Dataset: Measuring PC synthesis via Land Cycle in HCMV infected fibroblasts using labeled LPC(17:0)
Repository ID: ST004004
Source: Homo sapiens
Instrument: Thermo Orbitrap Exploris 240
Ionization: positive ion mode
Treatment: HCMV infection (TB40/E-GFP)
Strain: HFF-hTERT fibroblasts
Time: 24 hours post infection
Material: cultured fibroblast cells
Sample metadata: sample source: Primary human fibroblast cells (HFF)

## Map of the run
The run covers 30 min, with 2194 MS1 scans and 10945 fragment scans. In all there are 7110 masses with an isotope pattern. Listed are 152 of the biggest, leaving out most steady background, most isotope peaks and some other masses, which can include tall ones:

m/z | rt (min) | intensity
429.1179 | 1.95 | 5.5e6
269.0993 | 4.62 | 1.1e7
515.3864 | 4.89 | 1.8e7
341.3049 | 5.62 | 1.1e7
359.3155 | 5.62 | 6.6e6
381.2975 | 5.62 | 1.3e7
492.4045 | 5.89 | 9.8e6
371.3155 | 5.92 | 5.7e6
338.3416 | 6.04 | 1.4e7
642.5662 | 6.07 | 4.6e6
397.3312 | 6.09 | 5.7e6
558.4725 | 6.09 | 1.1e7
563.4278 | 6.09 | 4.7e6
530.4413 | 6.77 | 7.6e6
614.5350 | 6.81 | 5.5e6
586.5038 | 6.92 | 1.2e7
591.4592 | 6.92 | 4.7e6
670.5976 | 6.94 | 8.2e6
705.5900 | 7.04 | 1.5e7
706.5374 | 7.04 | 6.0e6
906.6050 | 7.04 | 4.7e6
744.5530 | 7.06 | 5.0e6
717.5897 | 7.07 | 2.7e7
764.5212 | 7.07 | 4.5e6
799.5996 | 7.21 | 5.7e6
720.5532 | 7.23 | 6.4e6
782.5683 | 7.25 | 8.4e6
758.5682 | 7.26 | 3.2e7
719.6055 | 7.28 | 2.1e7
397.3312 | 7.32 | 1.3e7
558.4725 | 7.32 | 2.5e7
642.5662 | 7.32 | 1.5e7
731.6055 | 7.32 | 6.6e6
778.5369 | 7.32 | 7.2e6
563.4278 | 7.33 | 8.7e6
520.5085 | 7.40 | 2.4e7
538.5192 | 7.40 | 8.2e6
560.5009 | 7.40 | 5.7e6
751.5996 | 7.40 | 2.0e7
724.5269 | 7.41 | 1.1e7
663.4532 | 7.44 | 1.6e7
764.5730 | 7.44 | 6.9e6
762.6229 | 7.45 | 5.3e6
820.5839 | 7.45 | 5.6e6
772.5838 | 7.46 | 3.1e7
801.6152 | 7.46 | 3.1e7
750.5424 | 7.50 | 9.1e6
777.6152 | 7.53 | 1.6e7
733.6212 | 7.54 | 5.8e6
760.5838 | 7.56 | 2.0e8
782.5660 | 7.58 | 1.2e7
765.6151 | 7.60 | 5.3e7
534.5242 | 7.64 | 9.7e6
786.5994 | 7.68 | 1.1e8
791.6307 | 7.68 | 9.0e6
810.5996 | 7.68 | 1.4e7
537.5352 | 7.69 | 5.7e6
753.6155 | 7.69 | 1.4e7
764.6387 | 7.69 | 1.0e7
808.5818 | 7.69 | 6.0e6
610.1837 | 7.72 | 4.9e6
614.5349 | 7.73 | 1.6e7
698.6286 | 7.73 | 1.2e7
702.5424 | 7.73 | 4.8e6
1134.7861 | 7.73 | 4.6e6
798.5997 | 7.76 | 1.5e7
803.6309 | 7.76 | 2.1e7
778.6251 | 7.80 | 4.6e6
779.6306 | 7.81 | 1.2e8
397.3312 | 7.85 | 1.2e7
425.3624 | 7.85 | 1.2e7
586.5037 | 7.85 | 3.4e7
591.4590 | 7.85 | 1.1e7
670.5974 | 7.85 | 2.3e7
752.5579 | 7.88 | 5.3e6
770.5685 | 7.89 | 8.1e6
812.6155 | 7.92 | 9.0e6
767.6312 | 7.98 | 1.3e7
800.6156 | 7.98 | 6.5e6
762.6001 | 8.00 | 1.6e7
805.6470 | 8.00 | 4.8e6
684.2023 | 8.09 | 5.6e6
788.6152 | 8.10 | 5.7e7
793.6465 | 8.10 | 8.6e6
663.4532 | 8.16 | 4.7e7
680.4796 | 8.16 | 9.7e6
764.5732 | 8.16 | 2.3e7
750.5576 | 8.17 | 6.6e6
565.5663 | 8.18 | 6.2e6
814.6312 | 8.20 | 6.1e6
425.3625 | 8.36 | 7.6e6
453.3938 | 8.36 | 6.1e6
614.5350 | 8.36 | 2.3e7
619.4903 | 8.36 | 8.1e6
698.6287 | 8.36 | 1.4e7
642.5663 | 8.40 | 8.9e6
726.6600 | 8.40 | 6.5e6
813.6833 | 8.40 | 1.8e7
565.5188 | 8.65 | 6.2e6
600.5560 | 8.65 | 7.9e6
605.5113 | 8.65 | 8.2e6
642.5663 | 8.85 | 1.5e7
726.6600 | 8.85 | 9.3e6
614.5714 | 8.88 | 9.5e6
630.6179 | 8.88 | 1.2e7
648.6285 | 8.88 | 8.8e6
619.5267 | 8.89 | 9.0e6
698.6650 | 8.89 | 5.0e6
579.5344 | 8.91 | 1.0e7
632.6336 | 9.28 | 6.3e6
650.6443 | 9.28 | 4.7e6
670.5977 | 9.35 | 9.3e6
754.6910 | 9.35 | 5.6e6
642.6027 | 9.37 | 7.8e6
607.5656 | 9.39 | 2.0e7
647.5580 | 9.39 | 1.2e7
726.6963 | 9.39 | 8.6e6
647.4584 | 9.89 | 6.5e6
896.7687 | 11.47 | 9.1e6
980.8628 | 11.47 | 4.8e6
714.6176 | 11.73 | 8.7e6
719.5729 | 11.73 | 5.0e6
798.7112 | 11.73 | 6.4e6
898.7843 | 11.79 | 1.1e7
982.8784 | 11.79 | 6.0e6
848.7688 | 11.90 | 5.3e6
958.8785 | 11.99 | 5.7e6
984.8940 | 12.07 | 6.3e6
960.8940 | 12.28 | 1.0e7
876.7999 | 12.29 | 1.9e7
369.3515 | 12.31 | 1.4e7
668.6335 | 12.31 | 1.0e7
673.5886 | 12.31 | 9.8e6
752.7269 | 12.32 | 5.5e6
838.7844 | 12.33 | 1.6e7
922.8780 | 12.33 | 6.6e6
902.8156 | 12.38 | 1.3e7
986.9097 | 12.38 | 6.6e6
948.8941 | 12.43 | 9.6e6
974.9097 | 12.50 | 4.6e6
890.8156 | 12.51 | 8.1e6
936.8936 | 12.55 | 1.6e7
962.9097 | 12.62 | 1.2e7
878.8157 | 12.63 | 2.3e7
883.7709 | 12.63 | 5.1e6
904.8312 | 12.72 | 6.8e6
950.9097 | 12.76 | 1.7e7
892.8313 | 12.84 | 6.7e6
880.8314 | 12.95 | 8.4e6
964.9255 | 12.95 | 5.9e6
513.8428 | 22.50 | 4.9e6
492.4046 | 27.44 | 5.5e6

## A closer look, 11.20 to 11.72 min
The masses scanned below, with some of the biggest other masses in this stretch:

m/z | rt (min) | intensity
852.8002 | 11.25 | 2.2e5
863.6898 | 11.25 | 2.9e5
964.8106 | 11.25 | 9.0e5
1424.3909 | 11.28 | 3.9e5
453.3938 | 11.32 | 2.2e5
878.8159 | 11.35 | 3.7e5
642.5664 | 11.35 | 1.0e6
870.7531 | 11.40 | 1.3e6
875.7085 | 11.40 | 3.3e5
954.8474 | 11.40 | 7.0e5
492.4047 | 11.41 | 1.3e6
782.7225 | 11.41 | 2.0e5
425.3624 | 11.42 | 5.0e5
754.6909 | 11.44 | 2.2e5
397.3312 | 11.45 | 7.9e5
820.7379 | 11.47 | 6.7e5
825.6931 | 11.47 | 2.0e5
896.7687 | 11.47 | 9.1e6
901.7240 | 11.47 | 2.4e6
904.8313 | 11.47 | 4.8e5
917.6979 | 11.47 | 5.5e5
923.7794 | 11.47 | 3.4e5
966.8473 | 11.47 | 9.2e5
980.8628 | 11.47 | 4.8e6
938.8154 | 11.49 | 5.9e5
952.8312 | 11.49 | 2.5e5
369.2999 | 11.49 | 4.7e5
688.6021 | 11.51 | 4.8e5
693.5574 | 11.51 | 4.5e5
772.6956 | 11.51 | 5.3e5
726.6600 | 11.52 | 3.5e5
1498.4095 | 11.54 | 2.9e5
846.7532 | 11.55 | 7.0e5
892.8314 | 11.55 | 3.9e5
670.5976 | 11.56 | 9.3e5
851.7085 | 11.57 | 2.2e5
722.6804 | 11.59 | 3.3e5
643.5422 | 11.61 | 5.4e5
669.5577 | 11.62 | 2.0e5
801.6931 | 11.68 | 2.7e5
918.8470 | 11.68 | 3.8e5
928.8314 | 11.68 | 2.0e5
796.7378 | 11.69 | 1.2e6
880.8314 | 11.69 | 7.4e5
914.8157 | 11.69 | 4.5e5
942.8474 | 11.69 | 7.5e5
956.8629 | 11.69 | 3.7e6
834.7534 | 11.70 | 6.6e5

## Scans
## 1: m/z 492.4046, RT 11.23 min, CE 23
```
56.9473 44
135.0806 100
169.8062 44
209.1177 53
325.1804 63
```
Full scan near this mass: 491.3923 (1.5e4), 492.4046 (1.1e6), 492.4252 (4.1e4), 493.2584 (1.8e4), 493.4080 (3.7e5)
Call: Ion formula C30H54NO4+; adduct and structure open.
Fragment ions:
- 209.1177 C12H17O3+
- 135.0806 C9H11O+

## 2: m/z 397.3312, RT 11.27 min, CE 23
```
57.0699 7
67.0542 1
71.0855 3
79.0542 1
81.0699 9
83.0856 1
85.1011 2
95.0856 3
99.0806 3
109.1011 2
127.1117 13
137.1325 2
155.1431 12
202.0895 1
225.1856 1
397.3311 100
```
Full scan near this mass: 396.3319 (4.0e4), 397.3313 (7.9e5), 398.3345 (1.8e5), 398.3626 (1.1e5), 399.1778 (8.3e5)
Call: Ion formula C24H45O4+; adduct and structure open. Likely class: Fatty Acyls. May be an in-source fragment.
Fragment ions:
- 397.3311 C24H45O4+ (precursor)
- 225.1856 C14H25O2+
- 155.1431 C10H19O+
- 137.1325 C10H17+
- 127.1117 C8H15O+
- 109.1011 C8H13+
- 99.0806 C6H11O+
- 95.0856 C7H11+
- 85.1011 C6H13+
- 83.0856 C6H11+
- 81.0699 C6H9+
- 79.0542 C6H7+
- 71.0855 C5H11+
- 67.0542 C5H7+
- 57.0699 C4H9+

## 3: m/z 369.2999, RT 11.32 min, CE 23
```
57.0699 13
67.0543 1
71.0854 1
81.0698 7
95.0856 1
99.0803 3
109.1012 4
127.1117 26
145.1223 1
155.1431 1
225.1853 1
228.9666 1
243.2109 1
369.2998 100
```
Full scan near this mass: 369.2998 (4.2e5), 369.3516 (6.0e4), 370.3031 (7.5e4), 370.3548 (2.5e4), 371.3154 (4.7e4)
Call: Ion formula C22H41O4+; adduct and structure open. Likely class: Fatty Acyls.
Fragment ions:
- 369.2998 C22H41O4+ (precursor)
- 225.1853 C14H25O2+
- 155.1431 C10H19O+
- 127.1117 C8H15O+
- 109.1012 C8H13+
- 99.0803 C6H11O+
- 81.0698 C6H9+
- 57.0699 C4H9+

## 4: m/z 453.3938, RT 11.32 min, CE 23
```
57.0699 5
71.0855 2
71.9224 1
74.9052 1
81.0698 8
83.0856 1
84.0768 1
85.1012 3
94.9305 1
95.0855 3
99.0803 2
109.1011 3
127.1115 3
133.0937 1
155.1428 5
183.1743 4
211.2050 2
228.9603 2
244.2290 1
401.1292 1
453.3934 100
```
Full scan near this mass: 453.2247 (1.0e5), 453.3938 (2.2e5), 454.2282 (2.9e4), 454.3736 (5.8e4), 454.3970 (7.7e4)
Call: Ion formula C28H53O4+; adduct and structure open. May be an in-source fragment.
Fragment ions:
- 453.3934 C28H53O4+ (precursor)
- 211.2050 C14H27O+
- 183.1743 C12H23O+
- 155.1428 C10H19O+
- 127.1115 C8H15O+
- 109.1011 C8H13+
- 99.0803 C6H11O+
- 95.0855 C7H11+
- 85.1012 C6H13+
- 83.0856 C6H11+
- 81.0698 C6H9+
- 71.0855 C5H11+
- 57.0699 C4H9+

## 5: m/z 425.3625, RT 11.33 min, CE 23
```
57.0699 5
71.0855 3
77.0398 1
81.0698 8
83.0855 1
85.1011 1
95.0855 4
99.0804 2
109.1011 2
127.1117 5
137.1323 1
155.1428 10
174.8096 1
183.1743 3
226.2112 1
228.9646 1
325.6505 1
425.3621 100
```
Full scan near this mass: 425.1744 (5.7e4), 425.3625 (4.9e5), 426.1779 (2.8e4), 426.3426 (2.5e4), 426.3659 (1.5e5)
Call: Ion formula C26H49O4+; adduct and structure open. May be an in-source fragment.
Fragment ions:
- 425.3621 C26H49O4+ (precursor)
- 183.1743 C12H23O+
- 155.1428 C10H19O+
- 137.1323 C10H17+
- 127.1117 C8H15O+
- 109.1011 C8H13+
- 99.0804 C6H11O+
- 95.0855 C7H11+
- 85.1011 C6H13+
- 83.0855 C6H11+
- 81.0698 C6H9+
- 71.0855 C5H11+
- 57.0699 C4H9+

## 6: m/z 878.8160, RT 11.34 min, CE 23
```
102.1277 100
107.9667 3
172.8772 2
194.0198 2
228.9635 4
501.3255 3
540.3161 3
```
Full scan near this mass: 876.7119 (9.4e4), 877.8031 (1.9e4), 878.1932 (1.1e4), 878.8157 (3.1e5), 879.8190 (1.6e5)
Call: Ion formula C55H108NO6+; adduct and structure open.

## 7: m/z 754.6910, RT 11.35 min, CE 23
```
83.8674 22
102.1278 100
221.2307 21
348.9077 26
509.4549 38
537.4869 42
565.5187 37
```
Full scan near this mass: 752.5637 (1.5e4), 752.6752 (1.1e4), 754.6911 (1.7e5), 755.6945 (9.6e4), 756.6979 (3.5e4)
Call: Ion formula C46H92NO6+; adduct and structure open. Likely class: Glycerolipids.
Fragment ions:
- 565.5187 C36H69O4+
- 537.4869 C34H65O4+
- 509.4549 C32H61O4+

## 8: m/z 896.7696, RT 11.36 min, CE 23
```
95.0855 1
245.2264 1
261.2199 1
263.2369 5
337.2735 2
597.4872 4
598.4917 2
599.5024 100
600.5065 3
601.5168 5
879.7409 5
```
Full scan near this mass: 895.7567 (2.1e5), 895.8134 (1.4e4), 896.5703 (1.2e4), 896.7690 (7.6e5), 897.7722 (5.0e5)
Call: triacylglycerol; TG 54:6; C57H98O6; [M+NH4]+.
Fragment ions:
- 879.7409 C57H99O6+ loss of NH3
- 599.5024 C39H67O4+
- 597.4872 C39H65O4+
- 263.2369 C18H31O+

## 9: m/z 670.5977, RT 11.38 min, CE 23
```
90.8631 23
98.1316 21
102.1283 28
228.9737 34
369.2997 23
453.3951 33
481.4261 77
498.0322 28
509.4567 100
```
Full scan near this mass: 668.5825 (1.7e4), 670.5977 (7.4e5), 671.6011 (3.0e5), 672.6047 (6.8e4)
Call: Ion formula C40H80NO6+; adduct and structure open. Likely class: Glycerolipids.
Fragment ions:
- 509.4567 C32H61O4+
- 481.4261 C30H57O4+
- 453.3951 C28H53O4+
- 369.2997 C22H41O4+

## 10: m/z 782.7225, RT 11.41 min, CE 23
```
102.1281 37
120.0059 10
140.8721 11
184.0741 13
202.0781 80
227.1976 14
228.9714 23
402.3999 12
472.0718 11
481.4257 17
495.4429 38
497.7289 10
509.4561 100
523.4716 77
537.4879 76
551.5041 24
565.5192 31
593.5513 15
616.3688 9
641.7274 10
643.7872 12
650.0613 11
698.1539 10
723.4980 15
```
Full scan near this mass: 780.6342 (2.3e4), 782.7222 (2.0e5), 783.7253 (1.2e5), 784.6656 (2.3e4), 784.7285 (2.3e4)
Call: Ion formula C48H96NO6+; adduct and structure open. Likely class: Glycerolipids.
Fragment ions:
- 593.5513 C38H73O4+
- 565.5192 C36H69O4+
- 551.5041 C35H67O4+
- 537.4879 C34H65O4+
- 523.4716 C33H63O4+
- 509.4561 C32H61O4+
- 481.4257 C30H57O4+

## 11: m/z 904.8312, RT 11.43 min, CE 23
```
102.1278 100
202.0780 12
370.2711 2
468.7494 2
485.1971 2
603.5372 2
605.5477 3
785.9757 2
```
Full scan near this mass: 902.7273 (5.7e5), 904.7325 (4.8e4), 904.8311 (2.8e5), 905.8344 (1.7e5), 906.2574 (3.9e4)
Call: Ion formula C57H110NO6+; adduct and structure open. Likely class: Glycerolipids.

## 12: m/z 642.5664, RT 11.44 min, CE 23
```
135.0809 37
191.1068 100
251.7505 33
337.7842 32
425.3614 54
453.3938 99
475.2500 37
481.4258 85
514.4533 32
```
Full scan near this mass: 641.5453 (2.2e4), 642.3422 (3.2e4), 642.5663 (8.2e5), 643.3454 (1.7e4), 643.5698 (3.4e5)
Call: Tentative composition C38H76NO6+.
Fragment ions:
- 481.4258 C30H57O4+
- 453.3938 C28H53O4+
- 425.3614 C26H49O4+
- 191.1068 C12H15O2+
- 135.0809 C9H11O+

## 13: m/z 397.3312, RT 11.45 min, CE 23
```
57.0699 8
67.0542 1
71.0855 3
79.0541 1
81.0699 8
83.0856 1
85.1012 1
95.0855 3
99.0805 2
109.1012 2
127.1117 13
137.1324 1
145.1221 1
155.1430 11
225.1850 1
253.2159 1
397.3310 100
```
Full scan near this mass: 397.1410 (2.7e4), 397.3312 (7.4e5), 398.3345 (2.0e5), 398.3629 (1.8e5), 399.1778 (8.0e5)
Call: Ion formula C24H45O4+; adduct and structure open. Likely class: Fatty Acyls. May be an in-source fragment.
Fragment ions:
- 397.3310 C24H45O4+ (precursor)
- 253.2159 C16H29O2+
- 225.1850 C14H25O2+
- 155.1430 C10H19O+
- 145.1221 C8H17O2+
- 137.1324 C10H17+
- 127.1117 C8H15O+
- 109.1012 C8H13+
- 99.0805 C6H11O+
- 95.0855 C7H11+
- 85.1012 C6H13+
- 83.0856 C6H11+
- 81.0699 C6H9+
- 79.0541 C6H7+
- 71.0855 C5H11+
- 67.0542 C5H7+
- 57.0699 C4H9+

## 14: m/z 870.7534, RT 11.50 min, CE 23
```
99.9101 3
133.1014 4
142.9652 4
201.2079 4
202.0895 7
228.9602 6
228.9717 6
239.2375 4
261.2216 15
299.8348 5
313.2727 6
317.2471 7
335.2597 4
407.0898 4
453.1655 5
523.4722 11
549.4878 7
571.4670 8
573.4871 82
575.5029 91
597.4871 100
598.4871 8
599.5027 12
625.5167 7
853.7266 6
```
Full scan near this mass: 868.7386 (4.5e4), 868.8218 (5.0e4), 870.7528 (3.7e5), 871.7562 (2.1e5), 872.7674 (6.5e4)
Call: [M+NH4]+ of TG 52:5, C55H96O6 (rule-based lipid annotation). Sum composition; the individual chains are not resolved.
Fragment ions:
- 853.7266 C55H97O6+ loss of NH3
- 599.5027 C39H67O4+
- 597.4871 C39H65O4+
- 575.5029 C37H67O4+
- 573.4871 C37H65O4+
- 549.4878 C35H65O4+
- 523.4722 C33H63O4+
- 317.2471 C21H33O2+
- 313.2727 C19H37O3+
- 261.2216 C18H29O+
- 133.1014 C10H13+

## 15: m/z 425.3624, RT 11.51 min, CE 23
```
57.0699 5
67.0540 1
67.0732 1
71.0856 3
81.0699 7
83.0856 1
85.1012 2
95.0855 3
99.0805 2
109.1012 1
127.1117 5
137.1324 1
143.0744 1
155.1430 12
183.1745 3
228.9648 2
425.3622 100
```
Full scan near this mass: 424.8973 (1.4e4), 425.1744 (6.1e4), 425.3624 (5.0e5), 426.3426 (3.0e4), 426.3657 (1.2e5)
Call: Ion formula C26H49O4+; adduct and structure open. May be an in-source fragment.
Fragment ions:
- 425.3622 C26H49O4+ (precursor)
- 183.1745 C12H23O+
- 155.1430 C10H19O+
- 137.1324 C10H17+
- 127.1117 C8H15O+
- 109.1012 C8H13+
- 99.0805 C6H11O+
- 95.0855 C7H11+
- 85.1012 C6H13+
- 83.0856 C6H11+
- 81.0699 C6H9+
- 71.0856 C5H11+
- 67.0540 C5H7+
- 57.0699 C4H9+

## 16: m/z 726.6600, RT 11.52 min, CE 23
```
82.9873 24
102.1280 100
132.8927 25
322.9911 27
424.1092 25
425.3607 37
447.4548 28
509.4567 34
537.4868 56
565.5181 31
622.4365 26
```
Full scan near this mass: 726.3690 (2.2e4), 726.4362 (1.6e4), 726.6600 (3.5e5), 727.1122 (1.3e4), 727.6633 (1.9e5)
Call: Ion formula C44H88NO6+; adduct and structure open. Likely class: Glycerolipids.
Fragment ions:
- 565.5181 C36H69O4+
- 537.4868 C34H65O4+
- 509.4567 C32H61O4+
- 447.4548 C31H59O+

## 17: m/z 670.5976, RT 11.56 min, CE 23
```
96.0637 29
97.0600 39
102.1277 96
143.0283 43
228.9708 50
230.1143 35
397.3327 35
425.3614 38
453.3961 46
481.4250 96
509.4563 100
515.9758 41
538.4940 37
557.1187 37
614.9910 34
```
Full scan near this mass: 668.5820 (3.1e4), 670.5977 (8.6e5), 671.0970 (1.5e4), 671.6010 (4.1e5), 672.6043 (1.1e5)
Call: Ion formula C40H80NO6+; adduct and structure open. Likely class: Glycerolipids.
Fragment ions:
- 509.4563 C32H61O4+
- 481.4250 C30H57O4+
- 425.3614 C26H49O4+

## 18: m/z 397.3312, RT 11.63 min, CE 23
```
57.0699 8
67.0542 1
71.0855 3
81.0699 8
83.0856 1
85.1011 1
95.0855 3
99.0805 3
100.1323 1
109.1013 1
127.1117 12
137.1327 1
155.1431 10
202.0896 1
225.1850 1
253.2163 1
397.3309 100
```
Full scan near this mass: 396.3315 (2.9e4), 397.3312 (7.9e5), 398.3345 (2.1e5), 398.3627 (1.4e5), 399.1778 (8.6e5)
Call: Ion formula C24H45O4+; adduct and structure open. Likely class: Fatty Acyls.
Fragment ions:
- 397.3309 C24H45O4+ (precursor)
- 253.2163 C16H29O2+
- 225.1850 C14H25O2+
- 155.1431 C10H19O+
- 137.1327 C10H17+
- 127.1117 C8H15O+
- 109.1013 C8H13+
- 99.0805 C6H11O+
- 95.0855 C7H11+
- 85.1011 C6H13+
- 83.0856 C6H11+
- 81.0699 C6H9+
- 71.0855 C5H11+
- 67.0542 C5H7+
- 57.0699 C4H9+

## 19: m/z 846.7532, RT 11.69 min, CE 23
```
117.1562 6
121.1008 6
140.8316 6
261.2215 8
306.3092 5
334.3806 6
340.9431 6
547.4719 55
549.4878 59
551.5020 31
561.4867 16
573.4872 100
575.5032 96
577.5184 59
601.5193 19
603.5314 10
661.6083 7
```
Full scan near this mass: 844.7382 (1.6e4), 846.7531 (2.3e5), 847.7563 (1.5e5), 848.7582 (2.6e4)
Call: Lipid: TG 50:3 (C53H96O6, [M+NH4]+). Sum composition; the individual chains are not resolved.
Fragment ions:
- 601.5193 C39H69O4+
- 577.5184 C37H69O4+
- 575.5032 C37H67O4+
- 573.4872 C37H65O4+
- 561.4867 C36H65O4+
- 551.5020 C35H67O4+
- 549.4878 C35H65O4+
- 547.4719 C35H63O4+
- 261.2215 C18H29O+
- 121.1008 C9H13+

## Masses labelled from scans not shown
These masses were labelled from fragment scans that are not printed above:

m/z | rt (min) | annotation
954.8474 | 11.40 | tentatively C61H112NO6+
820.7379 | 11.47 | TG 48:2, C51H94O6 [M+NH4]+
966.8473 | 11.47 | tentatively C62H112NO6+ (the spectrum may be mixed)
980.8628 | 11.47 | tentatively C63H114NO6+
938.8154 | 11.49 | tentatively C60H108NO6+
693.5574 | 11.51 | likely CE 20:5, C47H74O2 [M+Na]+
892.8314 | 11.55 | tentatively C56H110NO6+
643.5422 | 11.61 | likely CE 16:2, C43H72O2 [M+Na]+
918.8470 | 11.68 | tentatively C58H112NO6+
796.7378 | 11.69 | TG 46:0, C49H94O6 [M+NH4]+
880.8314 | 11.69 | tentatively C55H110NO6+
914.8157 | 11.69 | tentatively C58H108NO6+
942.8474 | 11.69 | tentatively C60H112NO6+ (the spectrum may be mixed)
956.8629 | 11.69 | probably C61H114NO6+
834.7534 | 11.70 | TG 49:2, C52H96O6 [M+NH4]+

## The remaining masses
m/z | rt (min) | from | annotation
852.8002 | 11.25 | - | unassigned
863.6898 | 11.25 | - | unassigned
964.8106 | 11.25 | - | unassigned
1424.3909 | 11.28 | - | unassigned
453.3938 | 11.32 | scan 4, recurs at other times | C28H53O4+ (perhaps background, or a peak's tail)
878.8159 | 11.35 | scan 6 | C55H108NO6+
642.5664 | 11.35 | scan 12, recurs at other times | tentatively C38H76NO6+ (perhaps background, or a peak's tail)
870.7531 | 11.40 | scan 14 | TG 52:5, C55H96O6 [M+NH4]+
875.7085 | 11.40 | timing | probably [M+Na]+ of the molecule that gives 870.7531 (TG 52:5)
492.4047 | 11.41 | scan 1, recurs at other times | C30H54NO4+ (perhaps background, or a peak's tail)
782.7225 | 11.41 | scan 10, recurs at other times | C48H96NO6+ (perhaps background, or a peak's tail)
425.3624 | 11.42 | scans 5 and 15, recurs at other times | C26H49O4+ (perhaps background, or a peak's tail)
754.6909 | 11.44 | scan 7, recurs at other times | C46H92NO6+ (perhaps background, or a peak's tail)
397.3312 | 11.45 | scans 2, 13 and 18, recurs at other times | C24H45O4+ (perhaps background, or a peak's tail)
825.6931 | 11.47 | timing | probably [M+Na]+ of the molecule that gives 820.7379 (TG 48:2)
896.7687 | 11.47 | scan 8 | TG 54:6, C57H98O6 [M+NH4]+
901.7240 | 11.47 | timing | probably [M+Na]+ of the molecule that gives 896.7687 (TG 54:6)
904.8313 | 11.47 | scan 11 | C57H110NO6+
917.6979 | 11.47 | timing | probably [M+K]+ of the molecule that gives 896.7687 (TG 54:6)
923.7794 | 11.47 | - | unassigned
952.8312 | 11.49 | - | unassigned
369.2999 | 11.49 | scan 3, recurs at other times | C22H41O4+ (perhaps background, or a peak's tail)
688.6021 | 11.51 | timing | probably [M+NH4]+ of the molecule that gives 693.5574 (likely CE 20:5)
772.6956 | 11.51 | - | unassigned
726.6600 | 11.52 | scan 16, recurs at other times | C44H88NO6+ (perhaps background, or a peak's tail)
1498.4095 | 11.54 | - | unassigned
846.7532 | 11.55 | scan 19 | TG 50:3, C53H96O6 [M+NH4]+
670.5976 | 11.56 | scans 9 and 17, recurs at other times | C40H80NO6+ (perhaps background, or a peak's tail)
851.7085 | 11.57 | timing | probably [M+Na]+ of the molecule that gives 846.7532 (TG 50:3)
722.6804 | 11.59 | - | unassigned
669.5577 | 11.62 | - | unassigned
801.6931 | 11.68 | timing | probably [M+Na]+ of the molecule that gives 796.7378 (TG 46:0)
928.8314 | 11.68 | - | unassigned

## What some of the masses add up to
- At 11.40 min, 2 masses probably come from one molecule, TG 52:5 (C55H96O6): 870.7531 [M+NH4]+ and 875.7085 [M+Na]+.
- At 11.47 min, 3 masses probably come from one molecule, TG 54:6 (C57H98O6): 896.7687 [M+NH4]+, 901.7240 [M+Na]+ and 917.6979 [M+K]+.
- At 11.47 min, 2 masses probably come from one molecule, TG 48:2 (C51H94O6): 820.7379 [M+NH4]+ and 825.6931 [M+Na]+.
- At 11.51 min, 2 masses probably come from one molecule, likely CE 20:5 (C47H74O2): 693.5574 [M+Na]+ and 688.6021 [M+NH4]+.
- At 11.55 min, 2 masses probably come from one molecule, TG 50:3 (C53H96O6): 846.7532 [M+NH4]+ and 851.7085 [M+Na]+.
- At 11.69 min, 2 masses probably come from one molecule, TG 46:0 (C49H94O6): 796.7378 [M+NH4]+ and 801.6931 [M+Na]+.